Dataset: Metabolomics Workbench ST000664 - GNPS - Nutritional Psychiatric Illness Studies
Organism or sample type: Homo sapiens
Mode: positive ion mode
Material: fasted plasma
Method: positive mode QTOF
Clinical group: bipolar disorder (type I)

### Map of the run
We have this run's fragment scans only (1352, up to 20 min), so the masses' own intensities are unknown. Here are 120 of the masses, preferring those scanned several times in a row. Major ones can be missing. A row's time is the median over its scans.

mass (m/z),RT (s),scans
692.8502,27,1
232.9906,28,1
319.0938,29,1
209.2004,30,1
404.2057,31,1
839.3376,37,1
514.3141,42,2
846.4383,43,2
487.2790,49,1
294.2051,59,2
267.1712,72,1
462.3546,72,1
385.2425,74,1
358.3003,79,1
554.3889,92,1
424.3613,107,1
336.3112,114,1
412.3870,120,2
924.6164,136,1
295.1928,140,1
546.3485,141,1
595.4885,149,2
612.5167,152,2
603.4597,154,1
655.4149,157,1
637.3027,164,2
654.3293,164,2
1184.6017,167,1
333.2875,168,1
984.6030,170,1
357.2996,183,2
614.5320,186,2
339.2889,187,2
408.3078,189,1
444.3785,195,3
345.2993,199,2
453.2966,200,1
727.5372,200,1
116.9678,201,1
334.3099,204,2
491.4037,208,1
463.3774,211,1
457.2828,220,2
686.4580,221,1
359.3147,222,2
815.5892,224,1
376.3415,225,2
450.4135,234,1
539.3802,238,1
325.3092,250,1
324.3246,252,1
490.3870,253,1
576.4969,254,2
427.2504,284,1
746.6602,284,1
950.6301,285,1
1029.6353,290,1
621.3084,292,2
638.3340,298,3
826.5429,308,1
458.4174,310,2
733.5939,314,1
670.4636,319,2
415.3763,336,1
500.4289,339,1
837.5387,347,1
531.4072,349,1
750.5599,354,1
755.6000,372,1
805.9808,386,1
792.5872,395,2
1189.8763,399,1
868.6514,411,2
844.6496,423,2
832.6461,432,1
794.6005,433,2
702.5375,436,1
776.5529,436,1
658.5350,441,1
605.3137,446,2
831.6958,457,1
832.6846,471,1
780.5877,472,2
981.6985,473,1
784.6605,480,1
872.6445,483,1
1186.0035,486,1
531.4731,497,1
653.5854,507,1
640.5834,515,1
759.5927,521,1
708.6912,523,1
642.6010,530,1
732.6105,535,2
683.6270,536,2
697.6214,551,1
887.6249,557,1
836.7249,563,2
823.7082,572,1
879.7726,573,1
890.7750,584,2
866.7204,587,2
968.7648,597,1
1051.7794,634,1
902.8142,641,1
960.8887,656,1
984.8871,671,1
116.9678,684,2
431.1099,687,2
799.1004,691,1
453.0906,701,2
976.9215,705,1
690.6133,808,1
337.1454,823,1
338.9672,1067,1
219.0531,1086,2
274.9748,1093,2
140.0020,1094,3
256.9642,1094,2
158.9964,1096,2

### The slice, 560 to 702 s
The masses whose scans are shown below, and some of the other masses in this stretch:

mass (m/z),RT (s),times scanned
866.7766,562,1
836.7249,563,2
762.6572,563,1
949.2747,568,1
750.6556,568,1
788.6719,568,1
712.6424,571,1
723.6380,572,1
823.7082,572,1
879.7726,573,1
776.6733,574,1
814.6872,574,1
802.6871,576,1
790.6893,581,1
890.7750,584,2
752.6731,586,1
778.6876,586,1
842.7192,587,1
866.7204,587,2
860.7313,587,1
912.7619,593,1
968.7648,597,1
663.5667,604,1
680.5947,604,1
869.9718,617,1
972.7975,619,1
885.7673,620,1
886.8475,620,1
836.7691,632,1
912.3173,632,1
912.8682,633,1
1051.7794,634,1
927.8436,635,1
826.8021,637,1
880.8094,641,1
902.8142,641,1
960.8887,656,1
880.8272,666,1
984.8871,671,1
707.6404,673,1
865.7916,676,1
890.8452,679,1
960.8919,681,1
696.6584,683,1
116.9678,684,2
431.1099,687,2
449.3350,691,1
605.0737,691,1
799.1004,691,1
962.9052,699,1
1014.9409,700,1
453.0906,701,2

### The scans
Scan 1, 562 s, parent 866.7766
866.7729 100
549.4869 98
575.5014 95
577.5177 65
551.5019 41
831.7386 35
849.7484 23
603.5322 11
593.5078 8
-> Not annotated.

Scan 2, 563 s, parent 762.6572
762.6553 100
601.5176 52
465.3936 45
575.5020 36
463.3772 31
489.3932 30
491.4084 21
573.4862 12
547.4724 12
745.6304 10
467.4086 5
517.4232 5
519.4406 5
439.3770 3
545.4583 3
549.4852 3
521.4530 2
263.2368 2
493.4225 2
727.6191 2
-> Lipid: TG 44:3 (C47H84O6, [M+NH4]+). Only the total of carbons and double bonds is known.
Peaks: m/z 263.2368 C18H31O+; m/z 439.3770 C27H51O4+; m/z 463.3772 C29H51O4+; m/z 465.3936 C29H53O4+; m/z 467.4086 C29H55O4+; m/z 489.3932 C31H53O4+; m/z 491.4084 C31H55O4+; m/z 517.4232 C33H57O4+; m/z 519.4406 C33H59O4+; m/z 545.4583 C35H61O4+; m/z 547.4724 C35H63O4+; m/z 573.4862 C37H65O4+; m/z 575.5020 C37H67O4+; m/z 601.5176 C39H69O4+; m/z 762.6553 C47H88NO6+ precursor

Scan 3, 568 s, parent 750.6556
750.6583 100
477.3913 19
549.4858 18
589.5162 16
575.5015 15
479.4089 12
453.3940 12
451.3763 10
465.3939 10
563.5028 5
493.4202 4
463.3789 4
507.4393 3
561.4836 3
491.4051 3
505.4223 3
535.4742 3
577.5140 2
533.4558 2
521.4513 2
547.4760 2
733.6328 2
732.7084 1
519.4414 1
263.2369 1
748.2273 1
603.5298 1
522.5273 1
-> [M+NH4]+ of TG 43:2, C46H84O6 (rule-based lipid annotation).
Peaks: m/z 263.2369 C18H31O+; m/z 451.3763 C28H51O4+; m/z 453.3940 C28H53O4+; m/z 463.3789 C29H51O4+; m/z 465.3939 C29H53O4+; m/z 479.4089 C30H55O4+; m/z 507.4393 C32H59O4+; m/z 519.4414 C33H59O4+; m/z 533.4558 C34H61O4+; m/z 535.4742 C34H63O4+; m/z 547.4760 C35H63O4+; m/z 549.4858 C35H65O4+; m/z 563.5028 C36H67O4+; m/z 575.5015 C37H67O4+; m/z 733.6328 C46H85O6+ loss of NH3; m/z 750.6583 C46H88NO6+ precursor

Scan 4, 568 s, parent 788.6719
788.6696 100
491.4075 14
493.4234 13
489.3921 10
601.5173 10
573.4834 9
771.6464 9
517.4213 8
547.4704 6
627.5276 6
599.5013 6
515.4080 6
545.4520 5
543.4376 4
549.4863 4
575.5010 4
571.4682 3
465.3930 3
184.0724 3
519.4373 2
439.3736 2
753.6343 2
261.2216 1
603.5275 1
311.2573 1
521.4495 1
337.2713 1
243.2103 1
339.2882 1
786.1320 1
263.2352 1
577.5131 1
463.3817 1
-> [M+NH4]+ of TG 46:4, C49H86O6 (rule-based lipid annotation). Sum composition; the individual chains are not resolved.
Peaks: m/z 243.2103 C18H27+; m/z 261.2216 C18H29O+; m/z 311.2573 C19H35O3+; m/z 339.2882 C21H39O3+; m/z 465.3930 C29H53O4+; m/z 489.3921 C31H53O4+; m/z 491.4075 C31H55O4+; m/z 493.4234 C31H57O4+; m/z 515.4080 C33H55O4+; m/z 547.4704 C35H63O4+; m/z 549.4863 C35H65O4+; m/z 575.5010 C37H67O4+; m/z 599.5013 C39H67O4+; m/z 601.5173 C39H69O4+; m/z 771.6464 C49H87O6+ loss of NH3; m/z 788.6696 C49H90NO6+ precursor

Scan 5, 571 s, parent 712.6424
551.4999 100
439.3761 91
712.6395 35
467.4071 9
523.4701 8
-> [M+NH4]+ of TG 40:0, C43H82O6 (rule-based lipid annotation). Sum composition; the individual chains are not resolved.
Peaks: m/z 523.4701 C33H63O4+; m/z 712.6395 C43H86NO6+ precursor

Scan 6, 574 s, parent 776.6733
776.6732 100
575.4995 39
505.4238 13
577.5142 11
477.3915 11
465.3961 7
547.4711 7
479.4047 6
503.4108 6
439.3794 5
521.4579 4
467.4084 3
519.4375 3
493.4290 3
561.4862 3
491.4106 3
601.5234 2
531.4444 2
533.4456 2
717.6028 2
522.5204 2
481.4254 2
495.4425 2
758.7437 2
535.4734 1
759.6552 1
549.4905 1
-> Lipid: TG 45:3 (C48H86O6, [M+NH4]+). Sum composition; the individual chains are not resolved.
Peaks: m/z 439.3794 C27H51O4+; m/z 465.3961 C29H53O4+; m/z 467.4084 C29H55O4+; m/z 481.4254 C30H57O4+; m/z 491.4106 C31H55O4+; m/z 493.4290 C31H57O4+; m/z 495.4425 C31H59O4+; m/z 503.4108 C32H55O4+; m/z 505.4238 C32H57O4+; m/z 521.4579 C33H61O4+; m/z 531.4444 C34H59O4+; m/z 547.4711 C35H63O4+; m/z 561.4862 C36H65O4+; m/z 601.5234 C39H69O4+; m/z 717.6028 C45H81O6+ loss of C3H9N; m/z 776.6732 C48H90NO6+ precursor

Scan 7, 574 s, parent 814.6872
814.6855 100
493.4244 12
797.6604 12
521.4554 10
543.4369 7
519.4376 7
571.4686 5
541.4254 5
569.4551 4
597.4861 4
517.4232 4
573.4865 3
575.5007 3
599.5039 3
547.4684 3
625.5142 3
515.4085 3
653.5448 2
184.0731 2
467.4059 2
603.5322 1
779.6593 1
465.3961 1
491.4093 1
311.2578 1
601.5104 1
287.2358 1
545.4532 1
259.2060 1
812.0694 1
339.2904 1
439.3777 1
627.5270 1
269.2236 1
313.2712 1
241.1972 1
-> triacylglycerol; TG 48:5; C51H88O6; [M+NH4]+. Sum composition; the individual chains are not resolved.
Peaks: m/z 259.2060 C18H27O+; m/z 287.2358 C20H31O+; m/z 311.2578 C19H35O3+; m/z 339.2904 C21H39O3+; m/z 439.3777 C27H51O4+; m/z 465.3961 C29H53O4+; m/z 491.4093 C31H55O4+; m/z 493.4244 C31H57O4+; m/z 515.4085 C33H55O4+; m/z 517.4232 C33H57O4+; m/z 521.4554 C33H61O4+; m/z 541.4254 C35H57O4+; m/z 569.4551 C37H61O4+; m/z 573.4865 C37H65O4+; m/z 597.4861 C39H65O4+; m/z 599.5039 C39H67O4+; m/z 603.5322 C39H71O4+; m/z 779.6593 C51H87O5+ loss of H2O + NH3; m/z 814.6855 C51H92NO6+ precursor

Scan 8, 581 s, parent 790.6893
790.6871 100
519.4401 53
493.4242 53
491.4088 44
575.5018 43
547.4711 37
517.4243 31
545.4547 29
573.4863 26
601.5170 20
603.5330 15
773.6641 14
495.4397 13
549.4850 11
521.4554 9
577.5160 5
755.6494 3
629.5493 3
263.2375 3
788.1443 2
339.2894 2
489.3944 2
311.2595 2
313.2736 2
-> Lipid: TG 46:3 (C49H88O6, [M+NH4]+).
Peaks: m/z 263.2375 C18H31O+; m/z 491.4088 C31H55O4+; m/z 493.4242 C31H57O4+; m/z 495.4397 C31H59O4+; m/z 517.4243 C33H57O4+; m/z 519.4401 C33H59O4+; m/z 521.4554 C33H61O4+; m/z 545.4547 C35H61O4+; m/z 547.4711 C35H63O4+; m/z 573.4863 C37H65O4+; m/z 575.5018 C37H67O4+; m/z 601.5170 C39H69O4+; m/z 603.5330 C39H71O4+; m/z 629.5493 C41H73O4+; m/z 773.6641 C49H89O6+ loss of NH3; m/z 790.6871 C49H92NO6+ precursor

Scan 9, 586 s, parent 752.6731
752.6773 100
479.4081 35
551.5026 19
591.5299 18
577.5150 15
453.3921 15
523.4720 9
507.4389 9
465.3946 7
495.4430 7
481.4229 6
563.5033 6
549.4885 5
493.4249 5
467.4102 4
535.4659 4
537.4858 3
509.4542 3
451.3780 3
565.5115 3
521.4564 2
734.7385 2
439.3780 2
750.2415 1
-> Lipid: TG 43:1 (C46H86O6, [M+NH4]+).
Peaks: m/z 439.3780 C27H51O4+; m/z 451.3780 C28H51O4+; m/z 453.3921 C28H53O4+; m/z 465.3946 C29H53O4+; m/z 467.4102 C29H55O4+; m/z 479.4081 C30H55O4+; m/z 493.4249 C31H57O4+; m/z 495.4430 C31H59O4+; m/z 507.4389 C32H59O4+; m/z 509.4542 C32H61O4+; m/z 521.4564 C33H61O4+; m/z 523.4720 C33H63O4+; m/z 537.4858 C34H65O4+; m/z 549.4885 C35H65O4+; m/z 551.5026 C35H67O4+; m/z 563.5033 C36H67O4+; m/z 752.6773 C46H90NO6+ precursor

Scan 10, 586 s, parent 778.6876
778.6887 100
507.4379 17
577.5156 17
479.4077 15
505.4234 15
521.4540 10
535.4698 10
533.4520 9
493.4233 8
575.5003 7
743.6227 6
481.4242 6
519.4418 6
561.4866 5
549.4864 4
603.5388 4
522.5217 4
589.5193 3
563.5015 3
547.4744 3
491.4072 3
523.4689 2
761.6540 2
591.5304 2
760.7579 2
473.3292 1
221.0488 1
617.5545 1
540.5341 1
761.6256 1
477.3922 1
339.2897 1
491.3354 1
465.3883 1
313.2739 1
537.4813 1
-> [M+NH4]+ of TG 45:2, C48H88O6 (rule-based lipid annotation). Sum composition; the individual chains are not resolved.
Peaks: m/z 339.2897 C21H39O3+; m/z 477.3922 C30H53O4+; m/z 479.4077 C30H55O4+; m/z 481.4242 C30H57O4+; m/z 493.4233 C31H57O4+; m/z 505.4234 C32H57O4+; m/z 519.4418 C33H59O4+; m/z 535.4698 C34H63O4+; m/z 540.5341 C34H70NO3+; m/z 547.4744 C35H63O4+; m/z 549.4864 C35H65O4+; m/z 561.4866 C36H65O4+; m/z 563.5015 C36H67O4+; m/z 589.5193 C38H69O4+; m/z 603.5388 C39H71O4+; m/z 617.5545 C40H73O4+; m/z 778.6887 C48H92NO6+ precursor

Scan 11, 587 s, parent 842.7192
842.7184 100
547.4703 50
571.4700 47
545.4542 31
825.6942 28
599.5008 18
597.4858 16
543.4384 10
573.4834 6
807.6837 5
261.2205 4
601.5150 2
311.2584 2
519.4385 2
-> Level 3: TG 50:5 | C53H92O6 | [M+NH4]+. Only the total of carbons and double bonds is known.
Peaks: m/z 261.2205 C18H29O+; m/z 311.2584 C19H35O3+; m/z 545.4542 C35H61O4+; m/z 547.4703 C35H63O4+; m/z 571.4700 C37H63O4+; m/z 597.4858 C39H65O4+; m/z 599.5008 C39H67O4+; m/z 807.6837 C53H91O5+ loss of H2O + NH3; m/z 825.6942 C53H93O6+ loss of NH3; m/z 842.7184 C53H96NO6+ precursor

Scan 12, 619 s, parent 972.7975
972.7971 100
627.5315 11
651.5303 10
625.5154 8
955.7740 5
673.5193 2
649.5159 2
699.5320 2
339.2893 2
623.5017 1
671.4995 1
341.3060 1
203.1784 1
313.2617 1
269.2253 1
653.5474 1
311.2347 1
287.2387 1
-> Best ion formula, uncertain: C61H107NNaO6+. This ion alone may not settle the call.
Peaks: m/z 287.2387 C20H31O+; m/z 311.2347 C20H32NaO+; m/z 341.3060 C21H41O3+; m/z 625.5154 C39H70NaO4+; m/z 627.5315 C39H72NaO4+; m/z 649.5159 C41H70NaO4+; m/z 651.5303 C41H72NaO4+; m/z 671.4995 C43H68NaO4+; m/z 673.5193 C43H70NaO4+; m/z 699.5320 C45H72NaO4+; m/z 955.7740 C61H104NaO6+ loss of NH3; m/z 972.7971 C61H107NNaO6+ precursor

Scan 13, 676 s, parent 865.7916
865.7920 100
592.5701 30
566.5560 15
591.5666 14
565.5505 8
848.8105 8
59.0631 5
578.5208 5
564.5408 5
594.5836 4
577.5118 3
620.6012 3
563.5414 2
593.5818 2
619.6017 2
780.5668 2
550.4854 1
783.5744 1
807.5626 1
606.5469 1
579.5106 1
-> Best ion formula, uncertain: C53H105N2O6+. This ion alone may not settle the call.

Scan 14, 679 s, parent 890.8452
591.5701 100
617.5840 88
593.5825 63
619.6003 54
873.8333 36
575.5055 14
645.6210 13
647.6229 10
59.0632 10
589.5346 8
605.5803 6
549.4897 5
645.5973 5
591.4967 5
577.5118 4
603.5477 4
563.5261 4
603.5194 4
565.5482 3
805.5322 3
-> Best ion formula, uncertain: C57H112NO5+.
Peaks: m/z 549.4897 C35H65O4+; m/z 591.5701 C39H75O3+; m/z 617.5840 C41H77O3+; m/z 619.6003 C41H79O3+; m/z 645.6210 C43H81O3+; m/z 873.8333 C57H109O5+ loss of NH3

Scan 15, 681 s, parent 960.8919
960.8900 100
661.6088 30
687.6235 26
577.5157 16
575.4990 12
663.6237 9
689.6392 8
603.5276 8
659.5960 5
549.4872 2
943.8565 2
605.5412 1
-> triacylglycerol; TG 58:2; C61H114O6; [M+NH4]+.
Peaks: m/z 549.4872 C35H65O4+; m/z 659.5960 C43H79O4+; m/z 960.8900 C61H118NO6+ precursor

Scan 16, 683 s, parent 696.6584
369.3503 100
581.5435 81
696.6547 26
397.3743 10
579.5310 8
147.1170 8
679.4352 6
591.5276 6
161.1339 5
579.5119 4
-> cholesteryl ester; CE 20:1; C47H82O2; [M+NH4]+. Double-bond position and branching are not determined.
Peaks: m/z 147.1170 C11H15+; m/z 369.3503 C27H45+

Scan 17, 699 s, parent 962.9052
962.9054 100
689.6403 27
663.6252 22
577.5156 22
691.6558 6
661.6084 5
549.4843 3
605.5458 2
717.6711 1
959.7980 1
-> triacylglycerol; TG 58:1; C61H116O6; [M+NH4]+.

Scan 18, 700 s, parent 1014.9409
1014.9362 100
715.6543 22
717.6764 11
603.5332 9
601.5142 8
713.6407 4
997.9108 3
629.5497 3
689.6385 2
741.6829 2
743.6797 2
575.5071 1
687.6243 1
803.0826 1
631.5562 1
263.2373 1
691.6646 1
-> Level 3: TG 62:3 | C65H120O6 | [M+NH4]+.
Peaks: m/z 575.5071 C37H67O4+; m/z 603.5332 C39H71O4+; m/z 629.5497 C41H73O4+; m/z 717.6764 C47H89O4+; m/z 1014.9362 C65H124NO6+ precursor

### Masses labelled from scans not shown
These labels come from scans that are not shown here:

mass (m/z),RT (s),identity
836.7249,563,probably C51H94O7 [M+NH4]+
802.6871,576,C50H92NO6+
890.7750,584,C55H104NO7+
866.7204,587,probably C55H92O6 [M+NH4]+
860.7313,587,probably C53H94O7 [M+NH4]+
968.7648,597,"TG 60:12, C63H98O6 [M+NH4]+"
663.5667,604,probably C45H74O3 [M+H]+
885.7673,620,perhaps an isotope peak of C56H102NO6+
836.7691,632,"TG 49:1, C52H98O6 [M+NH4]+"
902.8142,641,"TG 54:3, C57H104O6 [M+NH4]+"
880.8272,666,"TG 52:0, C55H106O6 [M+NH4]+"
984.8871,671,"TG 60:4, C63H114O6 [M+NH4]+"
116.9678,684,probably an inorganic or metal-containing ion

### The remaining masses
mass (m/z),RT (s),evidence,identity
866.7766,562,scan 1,unassigned
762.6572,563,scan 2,"TG 44:3, C47H84O6 [M+NH4]+"
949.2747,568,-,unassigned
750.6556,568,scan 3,"TG 43:2, C46H84O6 [M+NH4]+"
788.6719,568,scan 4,"TG 46:4, C49H86O6 [M+NH4]+"
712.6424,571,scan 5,"TG 40:0, C43H82O6 [M+NH4]+"
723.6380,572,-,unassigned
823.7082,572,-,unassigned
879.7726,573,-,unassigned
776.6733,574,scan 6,"TG 45:3, C48H86O6 [M+NH4]+"
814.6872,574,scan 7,"TG 48:5, C51H88O6 [M+NH4]+"
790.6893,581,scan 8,"TG 46:3, C49H88O6 [M+NH4]+"
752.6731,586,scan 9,"TG 43:1, C46H86O6 [M+NH4]+"
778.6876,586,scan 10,"TG 45:2, C48H88O6 [M+NH4]+"
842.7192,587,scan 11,"TG 50:5, C53H92O6 [M+NH4]+"
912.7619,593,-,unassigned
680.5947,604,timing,probably [M+NH4]+ of the molecule that gives 663.5667 (C45H74O3)
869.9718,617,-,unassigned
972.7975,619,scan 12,tentatively C61H107NNaO6+
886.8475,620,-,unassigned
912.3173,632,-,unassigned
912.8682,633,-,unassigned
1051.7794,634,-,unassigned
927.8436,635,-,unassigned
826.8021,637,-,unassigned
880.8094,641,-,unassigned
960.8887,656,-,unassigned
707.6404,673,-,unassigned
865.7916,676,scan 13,tentatively C53H105N2O6+
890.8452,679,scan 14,tentatively C57H112NO5+
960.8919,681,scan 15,"TG 58:2, C61H114O6 [M+NH4]+"
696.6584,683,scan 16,"CE 20:1, C47H82O2 [M+NH4]+"
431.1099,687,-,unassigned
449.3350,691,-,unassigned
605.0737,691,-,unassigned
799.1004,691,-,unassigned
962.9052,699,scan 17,"TG 58:1, C61H116O6 [M+NH4]+"
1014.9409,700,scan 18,"TG 62:3, C65H120O6 [M+NH4]+"
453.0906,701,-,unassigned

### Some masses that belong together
- At 604 s, 2 masses probably come from one molecule, C45H74O3: 663.5667 [M+H]+ and 680.5947 [M+NH4]+.